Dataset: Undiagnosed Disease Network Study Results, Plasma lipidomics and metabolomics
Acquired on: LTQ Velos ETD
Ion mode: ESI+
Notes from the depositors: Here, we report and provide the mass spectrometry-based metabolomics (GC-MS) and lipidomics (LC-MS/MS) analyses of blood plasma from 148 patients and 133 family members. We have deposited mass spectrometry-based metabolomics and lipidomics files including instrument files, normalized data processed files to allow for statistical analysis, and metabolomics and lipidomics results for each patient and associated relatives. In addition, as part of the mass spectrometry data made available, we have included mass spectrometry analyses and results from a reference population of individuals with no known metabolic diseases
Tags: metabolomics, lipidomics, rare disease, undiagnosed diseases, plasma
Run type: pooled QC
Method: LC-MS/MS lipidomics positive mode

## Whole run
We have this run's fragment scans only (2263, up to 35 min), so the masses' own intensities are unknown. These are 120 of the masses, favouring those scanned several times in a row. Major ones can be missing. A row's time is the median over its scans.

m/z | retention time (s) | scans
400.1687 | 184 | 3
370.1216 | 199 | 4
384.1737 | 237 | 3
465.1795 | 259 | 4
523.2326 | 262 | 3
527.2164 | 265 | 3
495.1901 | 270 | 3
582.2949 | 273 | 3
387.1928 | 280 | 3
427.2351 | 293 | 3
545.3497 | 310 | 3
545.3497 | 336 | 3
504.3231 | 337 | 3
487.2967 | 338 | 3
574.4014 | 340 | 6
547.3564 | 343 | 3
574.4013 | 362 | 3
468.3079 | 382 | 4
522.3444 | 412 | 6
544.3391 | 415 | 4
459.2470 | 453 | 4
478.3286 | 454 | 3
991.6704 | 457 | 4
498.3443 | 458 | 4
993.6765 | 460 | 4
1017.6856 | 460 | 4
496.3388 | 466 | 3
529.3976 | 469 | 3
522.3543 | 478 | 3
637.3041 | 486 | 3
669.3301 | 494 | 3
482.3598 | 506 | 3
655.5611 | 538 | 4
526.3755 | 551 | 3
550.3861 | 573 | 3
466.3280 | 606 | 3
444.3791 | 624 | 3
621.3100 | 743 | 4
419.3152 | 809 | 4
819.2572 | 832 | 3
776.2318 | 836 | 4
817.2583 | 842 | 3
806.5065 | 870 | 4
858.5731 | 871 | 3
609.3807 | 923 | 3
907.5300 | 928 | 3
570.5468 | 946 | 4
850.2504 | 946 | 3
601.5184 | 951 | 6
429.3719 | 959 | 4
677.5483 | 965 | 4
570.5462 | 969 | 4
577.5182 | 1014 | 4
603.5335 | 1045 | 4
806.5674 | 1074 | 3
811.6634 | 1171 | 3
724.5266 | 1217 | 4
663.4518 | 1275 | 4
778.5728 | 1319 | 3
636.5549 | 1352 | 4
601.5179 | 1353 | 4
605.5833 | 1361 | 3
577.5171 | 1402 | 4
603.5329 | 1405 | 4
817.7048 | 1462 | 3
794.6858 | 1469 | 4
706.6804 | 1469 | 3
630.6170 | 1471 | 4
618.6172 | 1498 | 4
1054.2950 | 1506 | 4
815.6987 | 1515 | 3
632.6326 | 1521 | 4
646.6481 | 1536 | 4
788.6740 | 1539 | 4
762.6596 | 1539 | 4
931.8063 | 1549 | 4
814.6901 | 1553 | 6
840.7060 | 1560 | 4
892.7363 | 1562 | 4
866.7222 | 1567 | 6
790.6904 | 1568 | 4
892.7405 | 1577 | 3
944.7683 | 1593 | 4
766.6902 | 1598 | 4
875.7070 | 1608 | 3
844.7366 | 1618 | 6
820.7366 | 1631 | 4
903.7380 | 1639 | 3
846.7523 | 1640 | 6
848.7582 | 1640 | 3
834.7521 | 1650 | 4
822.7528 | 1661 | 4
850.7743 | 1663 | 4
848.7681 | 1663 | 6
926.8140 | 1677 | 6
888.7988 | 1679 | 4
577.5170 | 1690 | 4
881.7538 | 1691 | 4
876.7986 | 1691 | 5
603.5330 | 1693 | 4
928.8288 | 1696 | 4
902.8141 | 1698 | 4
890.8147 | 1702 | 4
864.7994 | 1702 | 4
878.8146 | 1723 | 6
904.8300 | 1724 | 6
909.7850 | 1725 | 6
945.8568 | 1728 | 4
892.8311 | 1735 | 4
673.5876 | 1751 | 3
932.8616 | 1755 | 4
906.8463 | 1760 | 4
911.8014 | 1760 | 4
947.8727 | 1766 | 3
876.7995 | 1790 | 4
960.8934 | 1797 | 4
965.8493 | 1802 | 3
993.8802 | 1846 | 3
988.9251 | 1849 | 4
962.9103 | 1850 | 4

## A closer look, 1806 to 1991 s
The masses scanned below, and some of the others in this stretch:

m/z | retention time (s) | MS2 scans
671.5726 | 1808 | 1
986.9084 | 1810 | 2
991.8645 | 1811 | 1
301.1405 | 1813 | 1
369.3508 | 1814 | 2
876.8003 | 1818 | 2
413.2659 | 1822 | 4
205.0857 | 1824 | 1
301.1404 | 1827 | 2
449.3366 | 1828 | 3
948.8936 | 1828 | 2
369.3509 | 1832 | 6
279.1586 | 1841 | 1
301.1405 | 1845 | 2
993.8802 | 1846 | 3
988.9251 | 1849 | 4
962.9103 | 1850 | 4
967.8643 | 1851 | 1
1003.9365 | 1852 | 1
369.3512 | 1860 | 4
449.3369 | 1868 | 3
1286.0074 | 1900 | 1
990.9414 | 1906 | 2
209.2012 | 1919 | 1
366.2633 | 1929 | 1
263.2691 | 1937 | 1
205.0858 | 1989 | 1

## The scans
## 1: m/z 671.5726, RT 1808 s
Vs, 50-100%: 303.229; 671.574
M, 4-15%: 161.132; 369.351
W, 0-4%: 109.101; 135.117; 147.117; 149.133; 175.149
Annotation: A weak lead: CE 18:2, C45H76O2, [M+Na]+. Confidence 0.58.
Peak assignments: 161.132 C12H17+ | 303.229 C18H32NaO2+ | 369.351 C27H45+ | 671.574 precursor

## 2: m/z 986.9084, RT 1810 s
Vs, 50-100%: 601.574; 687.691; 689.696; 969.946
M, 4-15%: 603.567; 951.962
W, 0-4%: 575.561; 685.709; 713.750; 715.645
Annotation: Ion formula C63H120NO6+; adduct and structure open. Confidence 0.97.
Peak assignments: 601.574 C37H77O5+

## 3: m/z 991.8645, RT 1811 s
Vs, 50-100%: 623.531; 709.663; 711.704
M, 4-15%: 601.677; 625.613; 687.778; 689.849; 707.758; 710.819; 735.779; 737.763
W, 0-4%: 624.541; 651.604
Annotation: Ion formula probably C65H115O6+. This scan alone may not settle the call.

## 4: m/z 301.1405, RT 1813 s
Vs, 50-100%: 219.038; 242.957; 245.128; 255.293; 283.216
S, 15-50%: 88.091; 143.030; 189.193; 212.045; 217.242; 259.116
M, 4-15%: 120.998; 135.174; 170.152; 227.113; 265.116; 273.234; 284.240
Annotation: Ion formula probably C16H22NaO4+. This scan alone may not settle the call. Some main peaks are unassigned, so the spectrum may be mixed.

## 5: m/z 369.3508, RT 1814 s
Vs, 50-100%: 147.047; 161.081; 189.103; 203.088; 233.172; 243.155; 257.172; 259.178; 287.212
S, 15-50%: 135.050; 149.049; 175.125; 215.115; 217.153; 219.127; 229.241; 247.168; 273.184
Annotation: Ion formula C27H45+; adduct and structure open. This scan alone may not settle the call. Some main peaks are unassigned, so the spectrum may be mixed.

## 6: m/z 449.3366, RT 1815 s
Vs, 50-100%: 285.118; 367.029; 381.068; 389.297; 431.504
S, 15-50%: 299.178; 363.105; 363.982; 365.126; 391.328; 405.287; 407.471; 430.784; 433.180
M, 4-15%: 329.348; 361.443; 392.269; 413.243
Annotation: Ion formula probably C26H45N2O4+. This scan alone may not settle the call. Some main peaks are unassigned, so the spectrum may be mixed.

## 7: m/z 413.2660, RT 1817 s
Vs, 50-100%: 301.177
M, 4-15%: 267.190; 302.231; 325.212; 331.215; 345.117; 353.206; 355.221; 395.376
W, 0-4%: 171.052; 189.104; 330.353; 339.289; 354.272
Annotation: Ion formula probably C24H38NaO4+. This scan alone may not settle the call. Confidence 0.70.
Peak assignments: 301.177 C17H26NaO3+ (C7H12O lost) | 325.212 C20H30NaO2+ (C4H8O2 lost)

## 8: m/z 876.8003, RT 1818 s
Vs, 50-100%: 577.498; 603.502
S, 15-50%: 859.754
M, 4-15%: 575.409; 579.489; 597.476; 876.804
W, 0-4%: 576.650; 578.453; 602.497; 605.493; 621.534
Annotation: Ion formula C55H106NO6+; adduct and structure open. This scan alone may not settle the call. Some main peaks are unassigned, so the spectrum may be mixed.

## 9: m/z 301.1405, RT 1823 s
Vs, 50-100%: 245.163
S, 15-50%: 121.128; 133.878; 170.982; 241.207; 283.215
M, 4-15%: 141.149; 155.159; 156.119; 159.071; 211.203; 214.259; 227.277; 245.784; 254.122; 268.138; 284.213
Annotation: Ion formula probably C16H22NaO4+. This scan alone may not settle the call.

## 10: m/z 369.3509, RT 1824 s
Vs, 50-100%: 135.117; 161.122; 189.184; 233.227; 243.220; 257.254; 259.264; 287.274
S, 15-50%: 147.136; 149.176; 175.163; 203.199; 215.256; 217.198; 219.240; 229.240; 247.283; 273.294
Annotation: Ion formula C27H45+; adduct and structure open. This scan alone may not settle the call. Some main peaks are unassigned, so the spectrum may be mixed.

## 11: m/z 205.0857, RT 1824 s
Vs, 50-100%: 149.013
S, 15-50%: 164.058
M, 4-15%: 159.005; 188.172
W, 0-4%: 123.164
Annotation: Ion formula probably C12H13O3+. This scan alone may not settle the call. Some main peaks are unassigned, so the spectrum may be mixed.

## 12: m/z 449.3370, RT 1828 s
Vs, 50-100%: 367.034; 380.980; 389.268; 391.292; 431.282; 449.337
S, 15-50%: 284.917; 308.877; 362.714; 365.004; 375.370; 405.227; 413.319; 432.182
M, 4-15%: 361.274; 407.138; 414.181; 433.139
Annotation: Ion formula probably C26H45N2O4+. This scan alone may not settle the call. Some main peaks are unassigned, so the spectrum may be mixed.

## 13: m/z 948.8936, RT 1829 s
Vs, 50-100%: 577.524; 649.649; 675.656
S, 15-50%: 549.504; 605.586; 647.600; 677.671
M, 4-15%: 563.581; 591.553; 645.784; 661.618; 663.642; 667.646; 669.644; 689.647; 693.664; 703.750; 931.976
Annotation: Ion formula C60H118NO6+; adduct and structure open.

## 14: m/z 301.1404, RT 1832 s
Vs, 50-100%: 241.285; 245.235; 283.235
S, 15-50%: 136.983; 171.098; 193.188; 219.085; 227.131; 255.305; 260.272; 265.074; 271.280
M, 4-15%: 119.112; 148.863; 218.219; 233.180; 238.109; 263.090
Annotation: Ion formula probably C16H22NaO4+. This scan alone may not settle the call.

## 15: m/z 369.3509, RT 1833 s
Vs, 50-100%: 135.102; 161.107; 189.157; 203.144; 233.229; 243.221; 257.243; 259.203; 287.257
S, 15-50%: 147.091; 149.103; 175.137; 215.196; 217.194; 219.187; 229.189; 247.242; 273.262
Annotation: Ion formula probably C27H45+. This scan alone may not settle the call. Some main peaks are unassigned, so the spectrum may be mixed.

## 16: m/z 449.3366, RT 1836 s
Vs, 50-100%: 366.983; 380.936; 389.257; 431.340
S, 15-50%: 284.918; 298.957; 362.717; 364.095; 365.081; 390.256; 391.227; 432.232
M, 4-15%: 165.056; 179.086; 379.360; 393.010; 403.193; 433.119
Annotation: Ion formula probably C26H45N2O4+. This scan alone may not settle the call. Some main peaks are unassigned, so the spectrum may be mixed.

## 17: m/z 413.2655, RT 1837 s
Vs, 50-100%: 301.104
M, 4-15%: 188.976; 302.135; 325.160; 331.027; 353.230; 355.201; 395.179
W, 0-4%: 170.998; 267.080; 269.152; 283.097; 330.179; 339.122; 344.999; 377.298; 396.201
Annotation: Ion formula C24H38NaO4+; adduct and structure open. Another ion of the same compound would help confirm this.

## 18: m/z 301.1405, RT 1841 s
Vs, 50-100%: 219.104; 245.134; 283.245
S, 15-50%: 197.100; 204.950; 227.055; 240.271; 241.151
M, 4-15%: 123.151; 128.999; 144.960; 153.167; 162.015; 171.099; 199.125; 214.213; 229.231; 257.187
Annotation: Ion formula probably C16H22NaO4+. This scan alone may not settle the call. Some main peaks are unassigned, so the spectrum may be mixed.

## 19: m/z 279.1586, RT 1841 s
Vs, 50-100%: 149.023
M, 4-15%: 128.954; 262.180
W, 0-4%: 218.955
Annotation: Likely formula C16H22O4 ([M+H]+, ion C16H23O4+). Confidence 0.75. Class: Benzene and substituted derivatives. This scan alone may not settle the call.
Chance of each structure for C16H22O4 [M+H]+: Dibutyl phthalate, CCCCOC(=O)c1ccccc1C(=O)OCCCC (25%) | Octyl hydrogen phthalate, CCCCCCCCOC(=O)c1ccccc1C(=O)O (6%) | Diisobutyl phthalate, CC(C)COC(=O)c1ccccc1C(=O)OCC(C)C (6%) | other (63%)
Peak assignments: 149.023 C8H5O3+ (C8H18O lost)

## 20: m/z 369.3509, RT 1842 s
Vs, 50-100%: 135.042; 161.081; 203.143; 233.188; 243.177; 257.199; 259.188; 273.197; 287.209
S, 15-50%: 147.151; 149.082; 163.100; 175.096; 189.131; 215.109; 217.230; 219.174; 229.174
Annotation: Ion formula C27H45+; adduct and structure open. This scan alone may not settle the call. Some main peaks are unassigned, so the spectrum may be mixed.

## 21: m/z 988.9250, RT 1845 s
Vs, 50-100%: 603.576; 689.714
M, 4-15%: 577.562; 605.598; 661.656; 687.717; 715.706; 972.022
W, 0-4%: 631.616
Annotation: Ion formula probably C63H122NO6+.
Peak assignments: 689.714 C47H93O2+

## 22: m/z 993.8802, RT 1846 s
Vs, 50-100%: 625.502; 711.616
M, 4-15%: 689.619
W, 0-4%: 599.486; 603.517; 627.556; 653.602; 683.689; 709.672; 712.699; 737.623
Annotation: Ion formula C63H118NaO6+; adduct and structure open. This scan alone may not settle the call.

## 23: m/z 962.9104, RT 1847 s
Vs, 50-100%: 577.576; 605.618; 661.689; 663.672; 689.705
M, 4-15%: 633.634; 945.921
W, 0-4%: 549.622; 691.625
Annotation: Ion formula probably C61H120NO6+. This scan alone may not settle the call.

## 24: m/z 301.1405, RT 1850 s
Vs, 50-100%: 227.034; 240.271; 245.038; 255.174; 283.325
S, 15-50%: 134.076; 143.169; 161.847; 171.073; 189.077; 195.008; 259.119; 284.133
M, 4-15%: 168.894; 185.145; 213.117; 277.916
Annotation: Ion formula probably C16H22NaO4+. This scan alone may not settle the call.

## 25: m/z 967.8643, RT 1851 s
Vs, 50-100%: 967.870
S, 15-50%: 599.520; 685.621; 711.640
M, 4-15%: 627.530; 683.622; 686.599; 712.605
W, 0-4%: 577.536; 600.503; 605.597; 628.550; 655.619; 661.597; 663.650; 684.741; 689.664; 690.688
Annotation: Ion formula probably C63H115O6+. This scan alone may not settle the call.

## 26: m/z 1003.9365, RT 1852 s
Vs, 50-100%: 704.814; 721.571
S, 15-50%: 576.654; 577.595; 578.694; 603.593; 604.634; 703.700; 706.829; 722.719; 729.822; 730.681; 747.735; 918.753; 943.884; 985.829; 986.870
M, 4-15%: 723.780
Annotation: Ion formula C63H123N2O6+; adduct and structure open. Another ion of the same compound would help confirm this.

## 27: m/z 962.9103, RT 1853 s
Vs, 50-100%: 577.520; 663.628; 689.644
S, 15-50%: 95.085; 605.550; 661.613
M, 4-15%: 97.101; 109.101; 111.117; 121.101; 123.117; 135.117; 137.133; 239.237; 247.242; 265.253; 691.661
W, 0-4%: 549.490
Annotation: triacylglycerol; TG 58:1; C61H116O6; [M+NH4]+.
Peak assignments: 95.085 C7H11+ | 97.101 C7H13+ | 109.101 C8H13+ | 111.117 C8H15+ | 121.101 C9H13+ | 123.117 C9H15+ | 135.117 C10H15+ | 137.133 C10H17+ | 239.237 C16H31O+ | 247.242 C18H31+ | 265.253 C18H33O+ | 577.520 C37H69O4+ | 605.550 C39H73O4+ | 661.613 C43H81O4+ | 663.628 C43H83O4+ | 689.644 C45H85O4+ | 691.661 C45H87O4+

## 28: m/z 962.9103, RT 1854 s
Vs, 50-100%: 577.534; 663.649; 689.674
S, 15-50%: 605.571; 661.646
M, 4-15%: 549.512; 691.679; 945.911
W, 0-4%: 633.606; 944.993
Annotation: Ion formula probably C61H120NO6+. This scan alone may not settle the call.

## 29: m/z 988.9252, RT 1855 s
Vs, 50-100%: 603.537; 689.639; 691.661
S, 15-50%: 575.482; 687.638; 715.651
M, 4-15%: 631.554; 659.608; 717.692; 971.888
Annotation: Ion formula C63H122NO6+; adduct and structure open. This scan alone may not settle the call.

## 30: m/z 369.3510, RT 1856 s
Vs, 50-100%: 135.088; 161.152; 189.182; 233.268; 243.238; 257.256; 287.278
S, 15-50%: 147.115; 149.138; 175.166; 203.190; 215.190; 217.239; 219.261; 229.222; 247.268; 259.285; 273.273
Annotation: Ion formula C27H45+; adduct and structure open. This scan alone may not settle the call. Some main peaks are unassigned, so the spectrum may be mixed.

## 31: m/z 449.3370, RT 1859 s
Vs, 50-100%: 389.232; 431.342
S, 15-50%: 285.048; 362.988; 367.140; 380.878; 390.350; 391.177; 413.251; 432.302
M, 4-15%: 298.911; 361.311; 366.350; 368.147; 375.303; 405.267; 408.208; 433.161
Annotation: Ion formula probably C26H45N2O4+. This scan alone may not settle the call. Some main peaks are unassigned, so the spectrum may be mixed.

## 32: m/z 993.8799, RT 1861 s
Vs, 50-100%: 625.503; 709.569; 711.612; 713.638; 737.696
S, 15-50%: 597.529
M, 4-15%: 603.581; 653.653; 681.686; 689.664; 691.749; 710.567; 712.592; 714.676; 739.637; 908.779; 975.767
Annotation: Ion formula C63H118NaO6+; adduct and structure open. Another ion of the same compound would help confirm this.

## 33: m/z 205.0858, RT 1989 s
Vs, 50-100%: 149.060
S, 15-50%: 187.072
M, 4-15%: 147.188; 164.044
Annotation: Ion formula C12H13O3+; adduct and structure open. Confidence 0.95.
Chance of each structure for C12H12O3 [M+H]+: O=C1CCCc2cc3c(cc21)OCCO3 (22%) | other (78%)
Peak assignments: 149.060 C9H9O2+ (C3H4O lost)

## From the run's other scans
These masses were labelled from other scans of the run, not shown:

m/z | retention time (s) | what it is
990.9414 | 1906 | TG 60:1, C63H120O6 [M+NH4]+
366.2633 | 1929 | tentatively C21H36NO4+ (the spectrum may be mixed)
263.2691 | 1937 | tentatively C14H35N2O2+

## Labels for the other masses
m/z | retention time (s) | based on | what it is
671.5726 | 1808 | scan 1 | tentatively CE 18:2, C45H76O2 [M+Na]+
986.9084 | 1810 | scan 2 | C63H120NO6+
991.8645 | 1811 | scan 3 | tentatively C65H115O6+
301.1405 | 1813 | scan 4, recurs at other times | tentatively C16H22NaO4+ (the spectrum may be mixed) (perhaps background, or a peak's tail)
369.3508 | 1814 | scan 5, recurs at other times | probably C27H45+ (the spectrum may be mixed) (perhaps background, or a peak's tail)
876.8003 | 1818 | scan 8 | probably C55H106NO6+ (the spectrum may be mixed)
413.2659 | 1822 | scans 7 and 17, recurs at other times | tentatively C24H38NaO4+ (perhaps background, or a peak's tail)
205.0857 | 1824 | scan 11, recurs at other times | tentatively C12H13O3+ (the spectrum may be mixed) (perhaps background, or a peak's tail)
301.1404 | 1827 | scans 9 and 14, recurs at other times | tentatively C16H22NaO4+ (perhaps background, or a peak's tail)
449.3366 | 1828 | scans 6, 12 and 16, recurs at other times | tentatively C26H45N2O4+ (the spectrum may be mixed) (perhaps background, or a peak's tail)
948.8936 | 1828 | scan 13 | probably C60H118NO6+
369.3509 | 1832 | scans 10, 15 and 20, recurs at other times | probably C27H45+ (the spectrum may be mixed) (perhaps background, or a peak's tail)
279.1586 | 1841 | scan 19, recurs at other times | probably C16H22O4 [M+H]+ (perhaps background, or a peak's tail)
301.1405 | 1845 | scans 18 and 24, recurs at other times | tentatively C16H22NaO4+ (the spectrum may be mixed) (perhaps background, or a peak's tail)
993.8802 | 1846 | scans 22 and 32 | probably C63H118NaO6+
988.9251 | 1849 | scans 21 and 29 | tentatively C63H122NO6+
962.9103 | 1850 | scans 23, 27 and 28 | TG 58:1, C61H116O6 [M+NH4]+
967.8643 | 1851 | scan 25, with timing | tentatively C63H115O6+, though it may just be [M+Na]+ of the molecule that gives 962.9103 (TG 58:1)
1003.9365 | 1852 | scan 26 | probably C63H123N2O6+
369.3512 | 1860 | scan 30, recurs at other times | probably C27H45+ (the spectrum may be mixed) (perhaps background, or a peak's tail)
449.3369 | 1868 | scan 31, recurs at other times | tentatively C26H45N2O4+ (the spectrum may be mixed) (perhaps background, or a peak's tail)
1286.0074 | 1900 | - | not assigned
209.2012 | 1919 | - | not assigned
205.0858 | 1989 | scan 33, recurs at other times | C12H13O3+ (perhaps background, or a peak's tail)